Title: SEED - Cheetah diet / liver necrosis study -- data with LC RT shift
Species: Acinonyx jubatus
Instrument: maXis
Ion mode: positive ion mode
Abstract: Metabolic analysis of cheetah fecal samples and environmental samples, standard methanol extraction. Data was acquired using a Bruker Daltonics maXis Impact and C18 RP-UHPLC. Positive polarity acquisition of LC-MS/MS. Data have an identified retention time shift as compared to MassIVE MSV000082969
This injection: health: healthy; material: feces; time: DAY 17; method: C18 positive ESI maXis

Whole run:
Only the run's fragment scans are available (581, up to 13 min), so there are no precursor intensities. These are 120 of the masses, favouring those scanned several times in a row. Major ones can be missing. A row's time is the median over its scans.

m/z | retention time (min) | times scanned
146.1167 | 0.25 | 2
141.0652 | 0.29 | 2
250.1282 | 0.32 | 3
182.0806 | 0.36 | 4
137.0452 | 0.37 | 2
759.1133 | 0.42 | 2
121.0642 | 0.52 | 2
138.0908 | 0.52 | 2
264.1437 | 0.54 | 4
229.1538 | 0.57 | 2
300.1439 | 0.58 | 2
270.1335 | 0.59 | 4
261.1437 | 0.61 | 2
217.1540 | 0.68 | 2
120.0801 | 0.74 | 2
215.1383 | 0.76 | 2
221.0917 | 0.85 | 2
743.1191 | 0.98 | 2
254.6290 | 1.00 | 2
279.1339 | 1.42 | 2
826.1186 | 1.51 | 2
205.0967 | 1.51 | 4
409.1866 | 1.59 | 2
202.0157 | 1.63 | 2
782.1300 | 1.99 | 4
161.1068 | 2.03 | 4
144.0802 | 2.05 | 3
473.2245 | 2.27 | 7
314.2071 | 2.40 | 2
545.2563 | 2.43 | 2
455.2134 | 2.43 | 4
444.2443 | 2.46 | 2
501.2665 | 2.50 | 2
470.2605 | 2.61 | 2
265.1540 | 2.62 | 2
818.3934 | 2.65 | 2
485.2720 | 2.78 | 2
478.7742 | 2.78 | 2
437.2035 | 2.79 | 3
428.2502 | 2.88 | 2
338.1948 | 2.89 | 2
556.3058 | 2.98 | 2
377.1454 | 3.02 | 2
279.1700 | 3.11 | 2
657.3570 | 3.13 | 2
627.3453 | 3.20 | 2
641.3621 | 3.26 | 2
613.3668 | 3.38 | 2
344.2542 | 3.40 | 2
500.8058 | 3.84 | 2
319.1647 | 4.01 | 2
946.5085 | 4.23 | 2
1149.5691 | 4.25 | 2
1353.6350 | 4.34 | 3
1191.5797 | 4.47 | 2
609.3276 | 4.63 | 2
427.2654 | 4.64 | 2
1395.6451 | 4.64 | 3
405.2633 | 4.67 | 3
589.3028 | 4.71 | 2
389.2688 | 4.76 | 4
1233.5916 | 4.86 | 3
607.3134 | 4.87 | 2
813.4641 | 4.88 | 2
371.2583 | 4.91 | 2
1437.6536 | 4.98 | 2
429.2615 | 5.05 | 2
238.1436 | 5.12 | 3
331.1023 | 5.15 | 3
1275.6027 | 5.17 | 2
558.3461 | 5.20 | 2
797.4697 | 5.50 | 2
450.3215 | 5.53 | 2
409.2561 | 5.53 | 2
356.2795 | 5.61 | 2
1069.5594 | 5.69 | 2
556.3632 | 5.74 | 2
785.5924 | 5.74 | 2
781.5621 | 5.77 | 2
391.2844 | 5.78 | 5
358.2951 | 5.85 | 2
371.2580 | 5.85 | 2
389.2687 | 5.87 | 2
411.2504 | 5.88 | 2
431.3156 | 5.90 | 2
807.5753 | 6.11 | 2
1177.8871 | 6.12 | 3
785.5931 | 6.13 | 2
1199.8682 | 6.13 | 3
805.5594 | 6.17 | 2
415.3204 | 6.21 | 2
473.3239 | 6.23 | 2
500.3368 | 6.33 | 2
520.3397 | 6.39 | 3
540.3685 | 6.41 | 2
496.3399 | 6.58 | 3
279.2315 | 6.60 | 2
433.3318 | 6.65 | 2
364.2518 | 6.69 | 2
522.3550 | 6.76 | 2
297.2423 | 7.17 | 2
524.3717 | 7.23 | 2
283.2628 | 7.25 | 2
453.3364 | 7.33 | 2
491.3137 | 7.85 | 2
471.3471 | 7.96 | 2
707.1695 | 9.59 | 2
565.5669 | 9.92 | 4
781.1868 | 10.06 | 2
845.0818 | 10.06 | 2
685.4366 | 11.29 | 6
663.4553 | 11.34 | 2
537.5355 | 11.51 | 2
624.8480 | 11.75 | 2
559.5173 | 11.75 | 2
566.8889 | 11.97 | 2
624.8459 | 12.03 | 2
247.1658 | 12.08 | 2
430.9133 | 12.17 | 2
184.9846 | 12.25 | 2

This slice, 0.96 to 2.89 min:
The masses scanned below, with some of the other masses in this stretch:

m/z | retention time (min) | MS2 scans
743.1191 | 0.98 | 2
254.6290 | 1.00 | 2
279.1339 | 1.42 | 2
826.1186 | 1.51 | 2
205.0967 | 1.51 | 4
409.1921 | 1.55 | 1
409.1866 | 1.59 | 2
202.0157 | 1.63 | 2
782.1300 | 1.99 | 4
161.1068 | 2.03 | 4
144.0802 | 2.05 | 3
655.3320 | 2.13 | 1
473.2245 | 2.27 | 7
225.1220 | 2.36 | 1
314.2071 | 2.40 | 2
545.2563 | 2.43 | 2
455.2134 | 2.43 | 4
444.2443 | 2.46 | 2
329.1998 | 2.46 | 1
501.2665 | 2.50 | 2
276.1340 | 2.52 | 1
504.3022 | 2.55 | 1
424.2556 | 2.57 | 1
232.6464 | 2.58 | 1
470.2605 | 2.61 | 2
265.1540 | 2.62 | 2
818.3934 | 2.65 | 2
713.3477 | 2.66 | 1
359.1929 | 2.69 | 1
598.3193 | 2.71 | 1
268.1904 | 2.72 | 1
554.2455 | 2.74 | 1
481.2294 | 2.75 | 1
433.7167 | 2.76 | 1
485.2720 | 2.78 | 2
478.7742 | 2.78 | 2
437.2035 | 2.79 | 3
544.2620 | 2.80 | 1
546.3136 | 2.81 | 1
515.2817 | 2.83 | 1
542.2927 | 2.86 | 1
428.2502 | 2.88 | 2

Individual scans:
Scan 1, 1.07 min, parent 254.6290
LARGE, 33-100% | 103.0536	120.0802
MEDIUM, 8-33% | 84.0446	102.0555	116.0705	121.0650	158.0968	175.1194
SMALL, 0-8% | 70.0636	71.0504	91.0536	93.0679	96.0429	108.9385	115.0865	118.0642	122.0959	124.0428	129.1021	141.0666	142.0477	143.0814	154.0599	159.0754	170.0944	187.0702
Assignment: Unknown.

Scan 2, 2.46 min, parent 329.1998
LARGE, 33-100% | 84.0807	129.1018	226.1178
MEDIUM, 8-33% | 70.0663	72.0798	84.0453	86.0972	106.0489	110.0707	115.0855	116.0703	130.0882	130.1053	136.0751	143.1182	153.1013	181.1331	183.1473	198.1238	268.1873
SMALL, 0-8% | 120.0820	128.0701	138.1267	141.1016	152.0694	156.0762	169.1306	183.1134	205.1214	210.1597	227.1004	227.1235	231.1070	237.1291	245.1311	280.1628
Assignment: Low-mass fragments fit 156.0762 C6H10N3O2+, 141.1016 C7H13N2O+, 138.1267 C9H16N+, 136.0751 C8H10NO+, 129.1018 C6H13N2O+, 128.0701 C6H10NO2+, 116.0703 C5H10NO2+, 115.0855 C5H11N2O+, 110.0707 C5H8N3+, 106.0489 C3H8NO3+, 84.0807 C5H10N+, 72.0798 C4H10N+. Often a marker: 110.0707 (histidine immonium), 84.0807 (lysine or pipecolate immonium); isomers are possible.

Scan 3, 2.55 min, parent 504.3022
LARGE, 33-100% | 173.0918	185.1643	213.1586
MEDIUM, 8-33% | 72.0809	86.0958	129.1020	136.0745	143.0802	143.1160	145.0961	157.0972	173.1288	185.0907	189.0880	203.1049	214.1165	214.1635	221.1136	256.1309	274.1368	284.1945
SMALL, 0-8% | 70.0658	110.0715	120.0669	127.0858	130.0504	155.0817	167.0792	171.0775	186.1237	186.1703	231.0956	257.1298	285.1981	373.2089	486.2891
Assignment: Likely formula C22H41N5O8 ([M+H]+, ion C22H42N5O8+). Estimated probability 0.96. Likely class: Carboxylic acids and derivatives.
Peaks: m/z 70.0658 C4H8N+; m/z 72.0809 C4H10N+; m/z 86.0958 C5H12N+; m/z 110.0715 C5H8N3+; m/z 127.0858 C6H11N2O+; m/z 129.1020 C6H13N2O+; m/z 136.0745 C8H10NO+; m/z 143.0802 C6H11N2O2+; m/z 145.0961 C6H13N2O2+; m/z 155.0817 C7H11N2O2+; m/z 157.0972 C7H13N2O2+; m/z 173.0918 C7H13N2O3+; m/z 185.0907 C8H13N2O3+; m/z 185.1643 C10H21N2O+; m/z 186.1237 C8H16N3O2+; m/z 189.0880 C10H11N3O+•; m/z 203.1049 C13H15O2+; m/z 213.1586 C11H21N2O2+; m/z 231.0956 C9H15N2O5+; m/z 284.1945 C14H26N3O3+; m/z 486.2891 C22H40N5O7+ (H2O lost)

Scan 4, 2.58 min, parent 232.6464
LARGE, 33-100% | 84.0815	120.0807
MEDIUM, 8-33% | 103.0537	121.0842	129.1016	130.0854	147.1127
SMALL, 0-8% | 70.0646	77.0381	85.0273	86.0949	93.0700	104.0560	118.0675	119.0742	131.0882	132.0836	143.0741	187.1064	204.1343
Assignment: Not annotated.

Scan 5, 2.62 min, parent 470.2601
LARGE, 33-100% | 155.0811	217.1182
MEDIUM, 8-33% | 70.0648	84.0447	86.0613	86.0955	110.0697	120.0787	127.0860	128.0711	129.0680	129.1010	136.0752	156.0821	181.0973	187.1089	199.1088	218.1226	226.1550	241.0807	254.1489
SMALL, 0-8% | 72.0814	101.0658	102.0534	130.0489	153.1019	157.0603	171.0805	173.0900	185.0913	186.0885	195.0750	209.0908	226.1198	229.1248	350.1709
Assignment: Likely formula C21H35N5O7 ([M+H]+, ion C21H36N5O7+). Estimated probability 0.90. Likely class: Polypeptides. A better scan would help confirm this.
Peaks: m/z 70.0648 C4H8N+; m/z 72.0814 C4H10N+; m/z 84.0447 C4H6NO+; m/z 86.0955 C5H12N+; m/z 127.0860 C6H11N2O+; m/z 129.1010 C6H13N2O+; m/z 130.0489 C5H8NO3+; m/z 136.0752 C8H10NO+; m/z 153.1019 C8H13N2O+; m/z 155.0811 C7H11N2O2+; m/z 157.0603 C6H9N2O3+; m/z 171.0805 C12H11O+; m/z 185.0913 C8H13N2O3+; m/z 187.1089 C11H13N3+•; m/z 195.0750 C9H11N2O3+; m/z 209.0908 C10H13N2O3+; m/z 217.1182 C9H17N2O4+; m/z 241.0807 C10H13N2O5+; m/z 254.1489 C12H20N3O3+
Possible structures for C21H35N5O7 [M+H]+ (probability): CC(C)C(NC(=O)CNC(=O)C1CCCN1)C(=O)N1CCCC1C(=O)NC(C(=O)O)C(C)O (in silico) (0.11); CC(C)C(NC(=O)C1CCCN1C(=O)CN)C(=O)N1CCCC1C(=O)NC(C(=O)O)C(C)O (in silico) (0.05); none of these (0.84)

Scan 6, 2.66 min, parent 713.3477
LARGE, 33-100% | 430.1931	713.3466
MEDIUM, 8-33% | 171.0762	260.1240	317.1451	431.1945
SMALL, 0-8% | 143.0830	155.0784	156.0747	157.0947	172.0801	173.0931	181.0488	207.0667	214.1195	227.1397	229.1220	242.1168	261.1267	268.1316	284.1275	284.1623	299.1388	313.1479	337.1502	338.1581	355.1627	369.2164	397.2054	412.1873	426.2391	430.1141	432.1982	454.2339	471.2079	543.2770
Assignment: Best ion formula, uncertain: C30H49N8O12+. Estimated probability 0.77. Likely class: Polypeptides.
Peaks: m/z 171.0762 C7H11N2O3+; m/z 284.1623 C18H22NO2+; m/z 355.1627 C20H23N2O4+; m/z 369.2164 C22H29N2O3+; m/z 713.3466 C30H49N8O12+ (precursor)

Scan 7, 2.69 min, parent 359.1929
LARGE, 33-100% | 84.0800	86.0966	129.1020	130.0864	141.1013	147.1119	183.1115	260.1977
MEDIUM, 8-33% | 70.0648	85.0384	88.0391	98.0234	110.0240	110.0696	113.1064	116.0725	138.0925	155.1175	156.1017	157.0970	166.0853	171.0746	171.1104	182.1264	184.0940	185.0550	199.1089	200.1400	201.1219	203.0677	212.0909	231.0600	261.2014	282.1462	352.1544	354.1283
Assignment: Likely formula C15H26N4O6 ([M+H]+, ion C15H27N4O6+). A better scan would help confirm this. Estimated probability 0.82.
Peaks: m/z 70.0648 C4H8N+; m/z 84.0800 C5H10N+; m/z 85.0384 C3H5N2O+; m/z 86.0966 C5H12N+; m/z 88.0391 C3H6NO2+; m/z 98.0234 C4H4NO2+; m/z 110.0240 C5H4NO2+; m/z 113.1064 C6H13N2+; m/z 129.1020 C6H13N2O+; m/z 130.0864 C6H12NO2+; m/z 141.1013 C7H13N2O+; m/z 147.1119 C6H15N2O2+; m/z 155.1175 C8H15N2O+; m/z 156.1017 C8H14NO2+; m/z 157.0970 C7H13N2O2+; m/z 166.0853 C9H12NO2+; m/z 183.1115 C9H15N2O2+; m/z 184.0940 C7H12N4O2+•; m/z 185.0550 C7H9N2O4+; m/z 199.1089 C12H13N3+•; m/z 201.1219 C9H17N2O3+; m/z 212.0909 C10H14NO4+; m/z 231.0600 C8H11N2O6+
Possible structures for C15H26N4O6 [M+H]+ (probability): CC(C)CC(NC(=O)CN)C(=O)N1CC(O)CC1C(=O)NCC(=O)O (in silico) (0.08); CCC(C)C(NC(=O)CN)C(=O)N1CC(O)CC1C(=O)NCC(=O)O (in silico) (0.03); none of these (0.89)

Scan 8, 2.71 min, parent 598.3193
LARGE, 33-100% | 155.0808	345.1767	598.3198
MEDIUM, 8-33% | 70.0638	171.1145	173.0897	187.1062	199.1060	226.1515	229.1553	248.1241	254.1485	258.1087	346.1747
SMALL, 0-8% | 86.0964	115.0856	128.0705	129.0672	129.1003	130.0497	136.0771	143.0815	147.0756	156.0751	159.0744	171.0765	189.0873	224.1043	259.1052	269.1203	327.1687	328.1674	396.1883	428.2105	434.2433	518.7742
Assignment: Best ion formula, uncertain: C26H44N7O9+. This ion alone may not settle the call. Estimated probability 0.53.
Peaks: m/z 86.0964 C5H12N+; m/z 115.0856 C5H11N2O+; m/z 128.0705 C6H10NO2+; m/z 130.0497 C5H8NO3+; m/z 143.0815 C6H11N2O2+; m/z 147.0756 C5H11N2O3+; m/z 155.0808 C7H11N2O2+; m/z 171.0765 C7H11N2O3+; m/z 187.1062 C8H15N2O3+; m/z 189.0873 C8H9N6+; m/z 199.1060 C9H15N2O3+; m/z 254.1485 C12H20N3O3+; m/z 258.1087 C11H12N7O+; m/z 327.1687 C19H23N2O3+; m/z 346.1747 C18H24N3O4+; m/z 428.2105 C18H30N5O7+; m/z 598.3198 C26H44N7O9+ (precursor)

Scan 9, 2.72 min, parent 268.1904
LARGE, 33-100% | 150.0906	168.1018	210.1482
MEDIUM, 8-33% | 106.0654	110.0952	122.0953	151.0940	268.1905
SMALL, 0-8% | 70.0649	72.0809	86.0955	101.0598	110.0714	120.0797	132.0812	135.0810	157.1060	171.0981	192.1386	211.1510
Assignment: Best ion formula, uncertain: C15H26NO3+. Estimated probability 0.77.
Peaks: m/z 70.0649 C4H8N+; m/z 101.0598 C5H9O2+; m/z 106.0654 C7H8N+; m/z 110.0952 C7H12N+; m/z 120.0797 C8H10N+; m/z 122.0953 C8H12N+; m/z 150.0906 C9H12NO+; m/z 168.1018 C9H14NO2+; m/z 210.1482 C12H20NO2+ (C3H6O lost); m/z 268.1905 C15H26NO3+ (precursor)

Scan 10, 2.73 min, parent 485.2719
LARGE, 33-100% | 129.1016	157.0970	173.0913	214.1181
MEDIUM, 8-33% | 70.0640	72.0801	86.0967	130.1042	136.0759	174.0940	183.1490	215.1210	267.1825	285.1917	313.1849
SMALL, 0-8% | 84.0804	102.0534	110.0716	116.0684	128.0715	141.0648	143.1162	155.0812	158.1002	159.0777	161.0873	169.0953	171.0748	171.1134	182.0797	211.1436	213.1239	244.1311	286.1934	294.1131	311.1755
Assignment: Likely formula C21H36N6O7 ([M+H]+, ion C21H37N6O7+). Estimated probability 0.88.
Peaks: m/z 70.0640 C4H8N+; m/z 72.0801 C4H10N+; m/z 86.0967 C5H12N+; m/z 110.0716 C5H8N3+; m/z 129.1016 C6H13N2O+; m/z 136.0759 C8H10NO+; m/z 157.0970 C7H13N2O2+; m/z 173.0913 C7H13N2O3+; m/z 183.1490 C10H19N2O+; m/z 214.1181 C9H16N3O3+; m/z 285.1917 C13H25N4O3+; m/z 313.1849 C14H25N4O4+
Possible structures for C21H36N6O7 [M+H]+ (probability): CC(C)C(NC(=O)CN)C(=O)NCC(=O)NC(C(=O)N1CCCC1C(=O)NCC(=O)O)C(C)C (in silico) (0.19); none of these (0.81)

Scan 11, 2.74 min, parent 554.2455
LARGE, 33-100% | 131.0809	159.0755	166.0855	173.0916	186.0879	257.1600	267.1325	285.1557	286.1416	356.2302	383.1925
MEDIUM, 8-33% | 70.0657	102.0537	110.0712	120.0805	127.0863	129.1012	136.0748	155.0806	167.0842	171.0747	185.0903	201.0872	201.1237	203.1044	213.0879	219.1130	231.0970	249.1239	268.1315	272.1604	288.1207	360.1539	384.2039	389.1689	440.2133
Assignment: Best ion formula, uncertain: C24H36N5O10+. This ion alone may not settle the call. Estimated probability 0.59.
Peaks: m/z 70.0657 C4H8N+; m/z 102.0537 C4H8NO2+; m/z 110.0712 C5H8N3+; m/z 120.0805 C8H10N+; m/z 127.0863 C6H11N2O+; m/z 129.1012 C6H13N2O+; m/z 131.0809 C5H11N2O2+; m/z 136.0748 C8H10NO+; m/z 155.0806 C7H11N2O2+; m/z 159.0755 C6H11N2O3+; m/z 166.0855 C9H12NO2+; m/z 167.0842 C13H11+; m/z 173.0916 C7H13N2O3+; m/z 203.1044 C11H13N3O+•; m/z 213.0879 C12H11N3O+•; m/z 231.0970 C9H15N2O5+; m/z 249.1239 C16H15N3+•; m/z 257.1600 C11H21N4O3+; m/z 267.1325 C13H19N2O4+; m/z 268.1315 C17H18NO2+; m/z 286.1416 C17H20NO3+; m/z 356.2302 C21H30N3O2+; m/z 360.1539 C18H22N3O5+; m/z 384.2039 C22H28N2O4+•; m/z 389.1689 C20H25N2O6+

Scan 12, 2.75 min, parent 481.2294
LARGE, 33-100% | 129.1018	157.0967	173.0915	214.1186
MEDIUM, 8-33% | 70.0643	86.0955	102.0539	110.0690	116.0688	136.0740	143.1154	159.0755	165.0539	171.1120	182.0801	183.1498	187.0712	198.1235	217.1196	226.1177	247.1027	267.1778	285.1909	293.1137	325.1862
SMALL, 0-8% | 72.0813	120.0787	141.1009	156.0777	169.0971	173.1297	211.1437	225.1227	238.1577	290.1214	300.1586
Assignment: Ranked ion formulas (unconfirmed): C22H33N4O8+, score 0.11. Low-mass fragments fit 173.0915 C7H13N2O3+, 171.1120 C8H15N2O2+, 159.0755 C6H11N2O3+, 157.0967 C7H13N2O2+, 129.1018 C6H13N2O+, 102.0539 C4H8NO2+, 86.0955 C5H12N+, 70.0643 C4H8N+. Often a marker: 86.0955 (leucine or isoleucine immonium), 70.0643 (proline immonium); isomers are possible.

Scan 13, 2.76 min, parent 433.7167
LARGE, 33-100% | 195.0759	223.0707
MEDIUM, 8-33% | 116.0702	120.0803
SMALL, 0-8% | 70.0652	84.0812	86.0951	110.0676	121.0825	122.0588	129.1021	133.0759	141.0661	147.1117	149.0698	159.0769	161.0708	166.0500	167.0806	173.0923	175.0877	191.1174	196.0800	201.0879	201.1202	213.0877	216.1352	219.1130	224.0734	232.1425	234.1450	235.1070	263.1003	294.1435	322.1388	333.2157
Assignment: Low-mass fragments fit 120.0803 C8H10N+, 116.0702 C5H10NO2+. Often a marker: 120.0803 (phenylalanine immonium); isomers are possible.

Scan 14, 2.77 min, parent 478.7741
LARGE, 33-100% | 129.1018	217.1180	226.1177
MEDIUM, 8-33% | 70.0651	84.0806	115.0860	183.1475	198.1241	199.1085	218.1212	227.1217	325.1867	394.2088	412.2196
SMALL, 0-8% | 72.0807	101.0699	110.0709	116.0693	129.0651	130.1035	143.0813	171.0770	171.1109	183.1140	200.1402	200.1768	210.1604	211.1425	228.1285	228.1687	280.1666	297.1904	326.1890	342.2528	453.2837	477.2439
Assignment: Low-mass fragments fit 129.1018 C6H13N2O+, 115.0860 C5H11N2O+, 84.0806 C5H10N+, 72.0807 C4H10N+, 70.0651 C4H8N+. Often a marker: 70.0651 (proline immonium); isomers are possible.

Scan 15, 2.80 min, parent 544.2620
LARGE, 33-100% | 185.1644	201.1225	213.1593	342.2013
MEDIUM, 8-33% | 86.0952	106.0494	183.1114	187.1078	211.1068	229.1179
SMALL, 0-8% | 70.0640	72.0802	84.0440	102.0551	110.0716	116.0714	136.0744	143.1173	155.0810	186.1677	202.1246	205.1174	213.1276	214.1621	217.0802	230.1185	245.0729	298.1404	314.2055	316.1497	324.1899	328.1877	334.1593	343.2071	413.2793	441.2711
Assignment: Low-mass fragments fit 106.0494 C3H8NO3+, 102.0551 C4H8NO2+, 72.0802 C4H10N+.

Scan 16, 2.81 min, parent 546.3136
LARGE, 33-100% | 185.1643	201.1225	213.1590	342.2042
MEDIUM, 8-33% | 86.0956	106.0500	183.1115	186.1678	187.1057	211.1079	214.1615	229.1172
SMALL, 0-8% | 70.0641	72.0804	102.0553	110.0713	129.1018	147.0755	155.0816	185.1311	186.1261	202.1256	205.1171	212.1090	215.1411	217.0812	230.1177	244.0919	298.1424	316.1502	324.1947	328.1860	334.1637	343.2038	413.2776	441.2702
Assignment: Likely formula C24H43N5O9 ([M+H]+, ion C24H44N5O9+). Estimated probability 0.99.
Peaks: m/z 70.0641 C4H8N+; m/z 72.0804 C4H10N+; m/z 86.0956 C5H12N+; m/z 102.0553 C4H8NO2+; m/z 106.0500 C3H8NO3+; m/z 110.0713 C5H8N3+; m/z 129.1018 C6H13N2O+; m/z 155.0816 C7H11N2O2+; m/z 183.1115 C9H15N2O2+; m/z 185.1311 C14H17+; m/z 185.1643 C10H21N2O+; m/z 201.1225 C9H17N2O3+; m/z 205.1171 C8H17N2O4+; m/z 213.1590 C11H21N2O2+; m/z 229.1172 C10H17N2O4+; m/z 342.2042 C21H28NO3+

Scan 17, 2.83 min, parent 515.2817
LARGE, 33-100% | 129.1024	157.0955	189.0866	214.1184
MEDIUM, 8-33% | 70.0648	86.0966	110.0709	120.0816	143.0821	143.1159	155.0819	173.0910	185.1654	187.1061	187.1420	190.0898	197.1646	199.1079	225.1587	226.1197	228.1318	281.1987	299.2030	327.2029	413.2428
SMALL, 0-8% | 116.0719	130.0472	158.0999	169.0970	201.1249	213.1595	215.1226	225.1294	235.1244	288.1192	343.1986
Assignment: Best ion formula, uncertain: C22H39N6O8+. This ion alone may not settle the call. Estimated probability 0.52.
Peaks: m/z 70.0648 C4H8N+; m/z 86.0966 C5H12N+; m/z 110.0709 C5H8N3+; m/z 129.1024 C6H13N2O+; m/z 157.0955 C7H13N2O2+; m/z 169.0970 C8H13N2O2+; m/z 173.0910 C7H13N2O3+; m/z 187.1061 C8H15N2O3+; m/z 197.1646 C11H21N2O+; m/z 213.1595 C11H21N2O2+; m/z 214.1184 C9H16N3O3+; m/z 225.1587 C12H21N2O2+; m/z 228.1318 C8H16N6O2+•; m/z 281.1987 C19H25N2+; m/z 299.2030 C9H27N6O5+; m/z 343.1986 C20H27N2O3+

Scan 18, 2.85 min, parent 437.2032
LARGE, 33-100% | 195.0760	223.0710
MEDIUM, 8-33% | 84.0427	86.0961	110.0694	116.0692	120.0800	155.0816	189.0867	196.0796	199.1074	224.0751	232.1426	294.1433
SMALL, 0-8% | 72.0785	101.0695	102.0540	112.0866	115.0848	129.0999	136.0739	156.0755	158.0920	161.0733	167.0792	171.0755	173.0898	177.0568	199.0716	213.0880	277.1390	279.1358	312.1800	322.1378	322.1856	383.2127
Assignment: Best ion formula, uncertain: C20H29N4O7+. Estimated probability 0.58.
Peaks: m/z 86.0961 C5H12N+; m/z 101.0695 C4H9N2O+; m/z 102.0540 C4H8NO2+; m/z 112.0866 C5H10N3+; m/z 116.0692 C5H10NO2+; m/z 120.0800 C8H10N+; m/z 155.0816 C7H11N2O2+; m/z 156.0755 C6H10N3O2+; m/z 158.0920 C6H12N3O2+; m/z 171.0755 C7H11N2O3+; m/z 189.0867 C7H13N2O4+; m/z 195.0760 C9H11N2O3+; m/z 199.1074 C9H15N2O3+; m/z 223.0710 C10H11N2O4+; m/z 232.1426 C13H18N3O+; m/z 277.1390 C11H21N2O6+; m/z 294.1433 C14H20N3O4+; m/z 312.1800 C16H26NO5+; m/z 322.1378 C15H20N3O5+

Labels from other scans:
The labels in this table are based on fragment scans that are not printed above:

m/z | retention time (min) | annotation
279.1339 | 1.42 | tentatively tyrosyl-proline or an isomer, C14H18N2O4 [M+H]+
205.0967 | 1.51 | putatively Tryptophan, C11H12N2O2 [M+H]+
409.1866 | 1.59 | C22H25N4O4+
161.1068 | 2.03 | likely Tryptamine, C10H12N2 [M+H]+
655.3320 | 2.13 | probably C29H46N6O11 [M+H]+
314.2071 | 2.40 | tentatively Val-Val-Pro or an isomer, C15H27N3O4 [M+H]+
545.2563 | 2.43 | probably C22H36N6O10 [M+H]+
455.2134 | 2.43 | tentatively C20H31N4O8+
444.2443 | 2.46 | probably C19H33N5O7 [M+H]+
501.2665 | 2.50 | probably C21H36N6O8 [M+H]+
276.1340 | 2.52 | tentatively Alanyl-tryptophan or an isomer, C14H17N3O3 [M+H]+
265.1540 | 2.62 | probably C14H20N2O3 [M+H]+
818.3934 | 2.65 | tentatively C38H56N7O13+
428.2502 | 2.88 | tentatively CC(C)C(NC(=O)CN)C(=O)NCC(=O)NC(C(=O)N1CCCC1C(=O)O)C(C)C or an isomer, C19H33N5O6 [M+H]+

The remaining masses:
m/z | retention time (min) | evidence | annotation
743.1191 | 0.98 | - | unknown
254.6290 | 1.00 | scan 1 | unknown
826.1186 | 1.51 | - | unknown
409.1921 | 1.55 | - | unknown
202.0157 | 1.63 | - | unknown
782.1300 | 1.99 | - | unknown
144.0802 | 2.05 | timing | probably [M+H-NH3]+ of the molecule that gives 161.1068 (likely Tryptamine)
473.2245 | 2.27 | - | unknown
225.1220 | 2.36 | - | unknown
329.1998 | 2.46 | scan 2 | unknown
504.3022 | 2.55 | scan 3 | probably C22H41N5O8 [M+H]+
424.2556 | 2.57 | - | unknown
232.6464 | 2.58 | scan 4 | unknown
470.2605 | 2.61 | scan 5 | probably C21H35N5O7 [M+H]+
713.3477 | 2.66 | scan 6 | tentatively C30H49N8O12+
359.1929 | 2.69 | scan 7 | probably C15H26N4O6 [M+H]+
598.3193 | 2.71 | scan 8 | tentatively C26H44N7O9+
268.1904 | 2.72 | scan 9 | tentatively C15H26NO3+
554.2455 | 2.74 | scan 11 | tentatively C24H36N5O10+
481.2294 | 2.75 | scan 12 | unknown
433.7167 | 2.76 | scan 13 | unknown
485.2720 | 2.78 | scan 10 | probably C21H36N6O7 [M+H]+
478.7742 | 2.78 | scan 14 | unknown
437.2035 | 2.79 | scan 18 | tentatively C20H29N4O7+
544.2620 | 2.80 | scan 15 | unknown
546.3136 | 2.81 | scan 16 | probably C24H43N5O9 [M+H]+
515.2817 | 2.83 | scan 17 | tentatively C22H39N6O8+
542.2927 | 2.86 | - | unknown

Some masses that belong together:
- At 2.03 min, 2 masses probably come from one molecule, likely Tryptamine (C10H12N2): 161.1068 [M+H]+ and 144.0802 [M+H-NH3]+.